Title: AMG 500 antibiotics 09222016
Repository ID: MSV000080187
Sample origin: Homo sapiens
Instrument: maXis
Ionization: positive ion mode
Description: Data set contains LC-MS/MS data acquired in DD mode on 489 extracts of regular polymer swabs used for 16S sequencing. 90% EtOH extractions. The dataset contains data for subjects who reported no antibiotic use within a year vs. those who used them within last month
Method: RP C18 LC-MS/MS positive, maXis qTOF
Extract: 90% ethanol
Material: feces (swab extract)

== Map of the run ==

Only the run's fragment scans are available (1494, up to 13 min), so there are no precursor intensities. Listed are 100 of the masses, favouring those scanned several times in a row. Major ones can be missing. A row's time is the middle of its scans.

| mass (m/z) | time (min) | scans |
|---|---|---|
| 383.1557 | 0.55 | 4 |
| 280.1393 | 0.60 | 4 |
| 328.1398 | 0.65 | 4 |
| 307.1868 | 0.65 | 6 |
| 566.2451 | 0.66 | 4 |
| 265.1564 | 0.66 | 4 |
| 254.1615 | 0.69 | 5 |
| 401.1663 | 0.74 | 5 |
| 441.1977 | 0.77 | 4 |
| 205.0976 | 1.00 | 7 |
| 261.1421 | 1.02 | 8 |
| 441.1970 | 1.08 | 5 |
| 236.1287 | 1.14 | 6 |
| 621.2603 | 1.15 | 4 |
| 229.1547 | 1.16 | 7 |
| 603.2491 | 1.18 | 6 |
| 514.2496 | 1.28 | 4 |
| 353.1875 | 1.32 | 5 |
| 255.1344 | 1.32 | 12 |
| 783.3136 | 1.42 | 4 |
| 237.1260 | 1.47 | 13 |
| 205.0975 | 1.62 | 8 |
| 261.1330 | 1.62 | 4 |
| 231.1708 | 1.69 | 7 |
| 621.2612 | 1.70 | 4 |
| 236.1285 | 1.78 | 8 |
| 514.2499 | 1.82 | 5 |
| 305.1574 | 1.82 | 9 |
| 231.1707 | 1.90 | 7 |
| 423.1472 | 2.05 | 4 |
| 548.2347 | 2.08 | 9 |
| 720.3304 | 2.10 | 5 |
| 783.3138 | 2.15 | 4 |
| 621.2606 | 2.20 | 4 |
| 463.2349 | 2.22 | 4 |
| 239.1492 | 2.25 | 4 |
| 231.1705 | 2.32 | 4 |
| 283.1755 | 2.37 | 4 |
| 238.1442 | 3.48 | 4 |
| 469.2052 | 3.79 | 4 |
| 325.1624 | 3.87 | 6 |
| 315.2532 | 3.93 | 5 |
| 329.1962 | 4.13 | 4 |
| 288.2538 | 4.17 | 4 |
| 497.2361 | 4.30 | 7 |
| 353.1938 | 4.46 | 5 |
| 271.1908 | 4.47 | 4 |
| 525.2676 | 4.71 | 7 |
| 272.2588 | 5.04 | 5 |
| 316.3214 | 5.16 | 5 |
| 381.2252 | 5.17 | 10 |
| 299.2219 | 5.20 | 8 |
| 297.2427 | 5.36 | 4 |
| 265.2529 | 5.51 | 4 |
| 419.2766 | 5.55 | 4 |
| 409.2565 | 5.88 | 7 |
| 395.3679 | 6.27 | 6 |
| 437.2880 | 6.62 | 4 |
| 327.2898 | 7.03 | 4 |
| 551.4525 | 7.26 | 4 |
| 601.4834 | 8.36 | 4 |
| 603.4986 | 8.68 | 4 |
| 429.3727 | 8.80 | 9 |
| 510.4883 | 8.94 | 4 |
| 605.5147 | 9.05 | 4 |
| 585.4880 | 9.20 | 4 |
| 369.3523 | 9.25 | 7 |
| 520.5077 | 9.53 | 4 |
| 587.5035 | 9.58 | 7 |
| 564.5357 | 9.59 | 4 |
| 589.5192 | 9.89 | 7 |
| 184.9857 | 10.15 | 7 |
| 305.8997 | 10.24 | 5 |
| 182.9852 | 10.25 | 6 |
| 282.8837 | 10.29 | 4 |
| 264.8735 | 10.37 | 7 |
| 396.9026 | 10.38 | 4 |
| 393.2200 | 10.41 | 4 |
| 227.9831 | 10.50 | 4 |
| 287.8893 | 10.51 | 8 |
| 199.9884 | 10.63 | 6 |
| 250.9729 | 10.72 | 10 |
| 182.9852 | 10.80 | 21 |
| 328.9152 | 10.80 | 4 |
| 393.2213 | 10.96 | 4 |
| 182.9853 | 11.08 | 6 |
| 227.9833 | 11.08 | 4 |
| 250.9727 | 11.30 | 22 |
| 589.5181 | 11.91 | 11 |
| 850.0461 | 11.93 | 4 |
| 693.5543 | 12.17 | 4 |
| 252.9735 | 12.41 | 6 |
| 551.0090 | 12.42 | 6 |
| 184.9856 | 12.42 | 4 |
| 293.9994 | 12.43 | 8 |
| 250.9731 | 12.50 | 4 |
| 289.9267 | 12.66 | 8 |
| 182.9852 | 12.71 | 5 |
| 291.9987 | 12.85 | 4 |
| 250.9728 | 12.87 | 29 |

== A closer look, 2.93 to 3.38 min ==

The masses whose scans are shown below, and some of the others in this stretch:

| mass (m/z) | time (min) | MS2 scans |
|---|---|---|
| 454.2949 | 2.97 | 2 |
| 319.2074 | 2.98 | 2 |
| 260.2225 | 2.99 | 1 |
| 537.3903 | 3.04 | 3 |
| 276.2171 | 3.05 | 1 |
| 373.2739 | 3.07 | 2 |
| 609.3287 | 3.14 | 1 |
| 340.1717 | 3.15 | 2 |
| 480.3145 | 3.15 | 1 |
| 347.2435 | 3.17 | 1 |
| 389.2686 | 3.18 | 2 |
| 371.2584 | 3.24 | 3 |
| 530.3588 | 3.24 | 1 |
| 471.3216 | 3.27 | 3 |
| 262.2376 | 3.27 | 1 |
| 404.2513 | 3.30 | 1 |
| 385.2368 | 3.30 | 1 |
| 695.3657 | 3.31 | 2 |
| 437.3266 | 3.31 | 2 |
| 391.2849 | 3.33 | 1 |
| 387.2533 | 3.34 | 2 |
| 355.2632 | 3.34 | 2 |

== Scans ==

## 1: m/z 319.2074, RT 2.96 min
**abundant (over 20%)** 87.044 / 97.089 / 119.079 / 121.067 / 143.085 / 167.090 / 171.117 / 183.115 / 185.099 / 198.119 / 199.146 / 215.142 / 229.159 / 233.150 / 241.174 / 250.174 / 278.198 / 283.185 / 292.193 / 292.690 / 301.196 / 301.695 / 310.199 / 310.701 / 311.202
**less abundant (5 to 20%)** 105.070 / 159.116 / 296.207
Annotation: Neutral losses: H2O to 301.196, 2 H2O to 283.185. Fragments with one fitting formula: 105.070 C8H9+, 87.044 C4H7O2+.

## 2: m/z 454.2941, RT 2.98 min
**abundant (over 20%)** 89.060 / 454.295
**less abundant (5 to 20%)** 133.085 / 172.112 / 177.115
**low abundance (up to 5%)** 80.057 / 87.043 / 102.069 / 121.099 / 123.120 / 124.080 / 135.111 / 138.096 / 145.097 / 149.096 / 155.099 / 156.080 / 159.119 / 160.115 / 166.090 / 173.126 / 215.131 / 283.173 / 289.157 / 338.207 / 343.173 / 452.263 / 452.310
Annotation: Fragments with one fitting formula: 156.080 C11H10N+, 145.097 C6H13N2O2+, 133.085 C6H13O3+, 89.060 C4H9O2+. Commonly read as 133.085 (polyethylene glycol unit), 89.060 (polyethylene glycol unit), though other structures fit.

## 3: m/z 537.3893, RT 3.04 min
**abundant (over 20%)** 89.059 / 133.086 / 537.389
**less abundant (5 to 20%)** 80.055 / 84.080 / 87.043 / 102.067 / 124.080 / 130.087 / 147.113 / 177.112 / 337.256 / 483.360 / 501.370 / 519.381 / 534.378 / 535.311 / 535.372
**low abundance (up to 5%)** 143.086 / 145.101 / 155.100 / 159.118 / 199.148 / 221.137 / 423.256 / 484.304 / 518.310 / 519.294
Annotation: [M+H]+ of C30H52N2O6; a weak lead is Lys-CA, CC(CCC(=O)NC(CCCCN)C(=O)O)C1CCC2C3C(O)CC4CC(O)CCC4(C)C3CC(O)C12C or something close to it. A better scan would help confirm this.
Peaks:
m/z 84.080 C5H10N+
m/z 87.043 C4H7O2+
m/z 130.087 C6H12NO2+
m/z 143.086 C11H11+
m/z 145.101 C11H13+
m/z 147.113 C6H15N2O2+
m/z 199.148 C15H19+
m/z 537.389 precursor

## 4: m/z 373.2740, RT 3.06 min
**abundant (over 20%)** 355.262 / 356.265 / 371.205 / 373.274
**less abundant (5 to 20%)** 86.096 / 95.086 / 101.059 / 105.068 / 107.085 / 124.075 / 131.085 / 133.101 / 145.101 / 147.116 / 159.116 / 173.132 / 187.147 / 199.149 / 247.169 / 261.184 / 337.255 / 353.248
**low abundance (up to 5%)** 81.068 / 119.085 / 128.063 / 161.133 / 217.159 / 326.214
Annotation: Neutral losses: H2O to 355.262. Fragments with one fitting formula: 173.132 C13H17+, 159.116 C12H15+, 145.101 C11H13+, 133.101 C10H13+, 131.085 C10H11+, 119.085 C9H11+, 101.059 C5H9O2+, 95.086 C7H11+, 86.096 C5H12N+.

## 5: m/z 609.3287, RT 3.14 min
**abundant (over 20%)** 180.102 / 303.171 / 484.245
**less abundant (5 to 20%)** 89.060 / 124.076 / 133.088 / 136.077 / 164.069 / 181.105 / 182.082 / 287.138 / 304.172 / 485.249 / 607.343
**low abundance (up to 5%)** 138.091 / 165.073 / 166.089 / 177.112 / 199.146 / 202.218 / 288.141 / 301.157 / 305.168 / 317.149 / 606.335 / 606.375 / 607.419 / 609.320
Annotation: Likely formula C33H44N4O7 ([M+H]+, ion C33H45N4O7+). Likely class: Tetrapyrroles and derivatives.
Peaks:
m/z 124.076 C7H10NO+
m/z 138.091 C8H12NO+
m/z 164.069 C9H10NO2+
m/z 180.102 C10H14NO2+
m/z 182.082 C9H12NO3+
m/z 287.138 C16H19N2O3+
m/z 484.245 C28H36O7+•
m/z 609.320 precursor

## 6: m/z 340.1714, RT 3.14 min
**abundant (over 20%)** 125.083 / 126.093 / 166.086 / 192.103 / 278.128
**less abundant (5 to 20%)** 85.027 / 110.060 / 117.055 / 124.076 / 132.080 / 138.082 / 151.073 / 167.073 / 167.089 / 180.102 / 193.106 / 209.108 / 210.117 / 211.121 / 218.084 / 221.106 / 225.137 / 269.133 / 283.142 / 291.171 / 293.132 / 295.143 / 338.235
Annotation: Fragments with one fitting formula: 132.080 C9H10N+, 124.076 C7H10NO+, 110.060 C6H8NO+.

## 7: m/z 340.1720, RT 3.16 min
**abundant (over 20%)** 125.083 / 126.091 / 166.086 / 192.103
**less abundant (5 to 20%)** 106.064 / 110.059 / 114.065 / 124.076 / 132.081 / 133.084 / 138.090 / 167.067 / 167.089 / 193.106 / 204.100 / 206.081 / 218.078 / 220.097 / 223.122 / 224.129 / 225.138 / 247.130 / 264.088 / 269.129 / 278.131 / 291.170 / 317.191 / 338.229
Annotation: Fragments with one fitting formula: 126.091 C7H12NO+, 106.064 C7H8N+.

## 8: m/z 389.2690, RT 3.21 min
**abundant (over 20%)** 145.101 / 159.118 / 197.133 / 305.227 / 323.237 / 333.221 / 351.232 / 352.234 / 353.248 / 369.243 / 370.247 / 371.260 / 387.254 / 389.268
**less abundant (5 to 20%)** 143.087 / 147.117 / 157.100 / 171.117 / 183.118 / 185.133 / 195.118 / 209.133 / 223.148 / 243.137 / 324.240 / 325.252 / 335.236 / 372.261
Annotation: Composition C24H37O4+; not identified further.

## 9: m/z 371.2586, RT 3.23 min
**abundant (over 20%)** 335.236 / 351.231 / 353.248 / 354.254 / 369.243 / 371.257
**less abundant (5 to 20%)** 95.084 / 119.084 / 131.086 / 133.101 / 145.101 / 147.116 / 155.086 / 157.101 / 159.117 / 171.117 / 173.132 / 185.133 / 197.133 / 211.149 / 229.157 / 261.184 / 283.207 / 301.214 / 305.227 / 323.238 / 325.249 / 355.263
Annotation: Likely formula C24H38O5 ([M+H-2H2O]+, ion C24H35O3+).

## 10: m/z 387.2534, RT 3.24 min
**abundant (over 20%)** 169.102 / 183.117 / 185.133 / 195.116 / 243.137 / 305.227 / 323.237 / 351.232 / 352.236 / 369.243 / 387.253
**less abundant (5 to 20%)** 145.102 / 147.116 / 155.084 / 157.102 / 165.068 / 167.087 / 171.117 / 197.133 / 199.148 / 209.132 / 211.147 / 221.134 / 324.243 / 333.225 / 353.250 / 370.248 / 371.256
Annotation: Composition C24H35O4+; not identified further.

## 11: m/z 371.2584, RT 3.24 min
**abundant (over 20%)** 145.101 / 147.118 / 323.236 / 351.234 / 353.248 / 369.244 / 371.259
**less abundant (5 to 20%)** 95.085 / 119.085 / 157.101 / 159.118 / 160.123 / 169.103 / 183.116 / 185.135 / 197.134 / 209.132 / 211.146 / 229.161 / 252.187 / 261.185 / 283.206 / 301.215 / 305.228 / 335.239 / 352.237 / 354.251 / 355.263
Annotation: Composition C24H35O3+; not identified further.

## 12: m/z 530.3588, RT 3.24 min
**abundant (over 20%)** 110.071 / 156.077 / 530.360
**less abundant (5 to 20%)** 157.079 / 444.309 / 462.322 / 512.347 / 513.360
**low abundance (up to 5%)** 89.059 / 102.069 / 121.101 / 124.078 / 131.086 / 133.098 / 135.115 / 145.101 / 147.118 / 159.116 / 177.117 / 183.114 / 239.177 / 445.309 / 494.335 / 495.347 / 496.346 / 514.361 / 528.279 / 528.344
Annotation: Likely formula C30H47N3O5 ([M+H]+, ion C30H48N3O5+). Likely class: Steroids and steroid derivatives.
Peaks:
m/z 110.071 C5H8N3+
m/z 121.101 C9H13+
m/z 145.101 C11H13+
m/z 156.077 C6H10N3O2+
m/z 444.309 C27H42NO4+ loss of C3H6N2O
m/z 462.322 C27H44NO5+ loss of C3H4N2
m/z 512.347 C30H46N3O4+ loss of H2O
m/z 530.360 precursor
Ranked candidates for C30H47N3O5 [M+H]+:
CC(CCC(=O)O)C1CCC2C3C(O)CC4CC(NC(Cc5cnc[nH]5)C(=O)O)CCC4(C)C3CCC12C 7%
His-CDCA, CC(CCC(=O)NC(Cc1cnc[nH]1)C(=O)O)C1CCC2C3C(O)CC4CC(O)CCC4(C)C3CCC12C 5%
other 88%

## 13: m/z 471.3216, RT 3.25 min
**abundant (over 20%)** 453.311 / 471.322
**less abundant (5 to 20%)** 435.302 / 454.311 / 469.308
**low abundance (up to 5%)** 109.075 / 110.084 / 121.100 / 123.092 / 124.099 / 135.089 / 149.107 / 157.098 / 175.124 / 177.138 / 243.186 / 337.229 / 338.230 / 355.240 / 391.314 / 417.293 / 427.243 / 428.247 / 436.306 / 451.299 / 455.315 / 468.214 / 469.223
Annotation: Ion formula probably C28H43N2O4+.
Peaks:
m/z 109.075 C6H9N2+
m/z 123.092 C7H11N2+
m/z 177.138 C11H17N2+
m/z 453.311 C28H41N2O3+ loss of H2O
m/z 471.322 precursor

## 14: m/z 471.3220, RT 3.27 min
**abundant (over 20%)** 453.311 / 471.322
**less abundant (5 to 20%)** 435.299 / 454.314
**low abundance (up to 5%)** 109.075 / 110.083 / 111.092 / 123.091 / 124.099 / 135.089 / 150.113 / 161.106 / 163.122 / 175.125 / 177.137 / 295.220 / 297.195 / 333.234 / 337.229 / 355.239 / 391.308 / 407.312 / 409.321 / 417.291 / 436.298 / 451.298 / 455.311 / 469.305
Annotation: Ion formula probably C28H43N2O4+.

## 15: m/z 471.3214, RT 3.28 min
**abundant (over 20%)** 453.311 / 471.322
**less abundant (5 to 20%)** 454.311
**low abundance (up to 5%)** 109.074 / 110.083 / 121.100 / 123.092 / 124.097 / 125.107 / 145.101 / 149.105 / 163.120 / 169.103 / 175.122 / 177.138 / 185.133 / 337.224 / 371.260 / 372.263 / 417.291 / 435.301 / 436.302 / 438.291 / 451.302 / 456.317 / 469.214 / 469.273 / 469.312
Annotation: Ion formula probably C28H43N2O4+.
Peaks:
m/z 121.100 C9H13+
m/z 123.092 C7H11N2+
m/z 125.107 C7H13N2+
m/z 145.101 C11H13+
m/z 175.122 C11H15N2+
m/z 177.138 C11H17N2+
m/z 185.133 C14H17+
m/z 371.260 C27H33N+•
m/z 435.301 C28H39N2O2+ loss of 2 H2O
m/z 453.311 C28H41N2O3+ loss of H2O
m/z 471.322 precursor

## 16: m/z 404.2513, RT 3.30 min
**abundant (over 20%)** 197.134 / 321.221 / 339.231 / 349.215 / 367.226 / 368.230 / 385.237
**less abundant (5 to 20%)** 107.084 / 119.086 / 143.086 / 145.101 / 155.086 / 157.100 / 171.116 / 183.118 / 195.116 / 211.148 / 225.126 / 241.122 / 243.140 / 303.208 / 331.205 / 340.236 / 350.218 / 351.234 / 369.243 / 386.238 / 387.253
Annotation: Ion formula probably C24H35O5+. The selected precursor is its M+1 isotope peak.

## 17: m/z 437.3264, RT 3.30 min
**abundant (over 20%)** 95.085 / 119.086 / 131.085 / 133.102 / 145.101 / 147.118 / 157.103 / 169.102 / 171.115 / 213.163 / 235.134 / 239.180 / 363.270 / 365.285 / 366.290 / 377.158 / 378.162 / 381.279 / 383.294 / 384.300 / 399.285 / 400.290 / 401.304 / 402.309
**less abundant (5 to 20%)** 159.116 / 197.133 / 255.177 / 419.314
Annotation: Likely formula C26H44O5 ([M+H]+, ion C26H45O5+).

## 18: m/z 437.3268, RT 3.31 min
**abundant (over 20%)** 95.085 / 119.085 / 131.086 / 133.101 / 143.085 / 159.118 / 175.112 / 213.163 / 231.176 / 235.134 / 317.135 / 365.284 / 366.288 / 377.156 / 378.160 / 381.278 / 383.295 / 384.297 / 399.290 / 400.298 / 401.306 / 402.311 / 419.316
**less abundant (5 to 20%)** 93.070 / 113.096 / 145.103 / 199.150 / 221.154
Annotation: Likely formula C26H44O5 ([M+H]+, ion C26H45O5+).

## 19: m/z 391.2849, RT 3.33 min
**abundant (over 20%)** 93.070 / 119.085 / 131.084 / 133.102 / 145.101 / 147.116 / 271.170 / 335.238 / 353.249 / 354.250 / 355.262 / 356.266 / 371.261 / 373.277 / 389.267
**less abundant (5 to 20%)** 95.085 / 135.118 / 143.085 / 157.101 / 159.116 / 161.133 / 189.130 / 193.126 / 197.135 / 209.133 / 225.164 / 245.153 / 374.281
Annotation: Composition C24H39O4+; not identified further. A better scan would help confirm this.

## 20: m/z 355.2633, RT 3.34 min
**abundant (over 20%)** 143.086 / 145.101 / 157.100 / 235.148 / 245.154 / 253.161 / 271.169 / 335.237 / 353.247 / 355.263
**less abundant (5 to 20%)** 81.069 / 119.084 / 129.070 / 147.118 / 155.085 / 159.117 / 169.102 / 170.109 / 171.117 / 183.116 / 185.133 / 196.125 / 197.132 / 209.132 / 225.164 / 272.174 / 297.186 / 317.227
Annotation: Composition C24H35O2+; not identified further.

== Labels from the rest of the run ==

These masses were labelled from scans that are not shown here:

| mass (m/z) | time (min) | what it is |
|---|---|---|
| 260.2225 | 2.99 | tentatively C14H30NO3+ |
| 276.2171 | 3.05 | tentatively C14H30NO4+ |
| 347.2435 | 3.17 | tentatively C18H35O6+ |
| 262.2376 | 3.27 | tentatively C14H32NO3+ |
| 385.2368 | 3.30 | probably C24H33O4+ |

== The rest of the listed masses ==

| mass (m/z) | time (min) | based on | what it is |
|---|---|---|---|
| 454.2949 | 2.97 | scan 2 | unlabelled |
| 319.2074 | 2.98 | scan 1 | unlabelled |
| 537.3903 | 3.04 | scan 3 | tentatively Lys-CA or an isomer, C30H52N2O6 [M+H]+ |
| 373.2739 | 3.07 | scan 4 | unlabelled |
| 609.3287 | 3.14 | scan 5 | probably C33H44N4O7 [M+H]+ |
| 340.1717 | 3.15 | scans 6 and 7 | unlabelled |
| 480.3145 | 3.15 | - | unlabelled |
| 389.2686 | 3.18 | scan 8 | probably C24H37O4+ |
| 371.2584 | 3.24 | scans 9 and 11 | probably C24H38O5 [M+H-2H2O]+ |
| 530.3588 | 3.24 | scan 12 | probably C30H47N3O5 [M+H]+ |
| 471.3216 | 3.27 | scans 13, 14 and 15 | tentatively C28H43N2O4+ |
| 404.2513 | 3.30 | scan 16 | perhaps an isotope peak of C24H35O5+ |
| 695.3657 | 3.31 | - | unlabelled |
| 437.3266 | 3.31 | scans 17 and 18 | probably C26H44O5 [M+H]+ |
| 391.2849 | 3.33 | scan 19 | probably C24H39O4+ |
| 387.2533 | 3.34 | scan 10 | probably C24H35O4+ |
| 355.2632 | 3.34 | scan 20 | probably C24H35O2+ |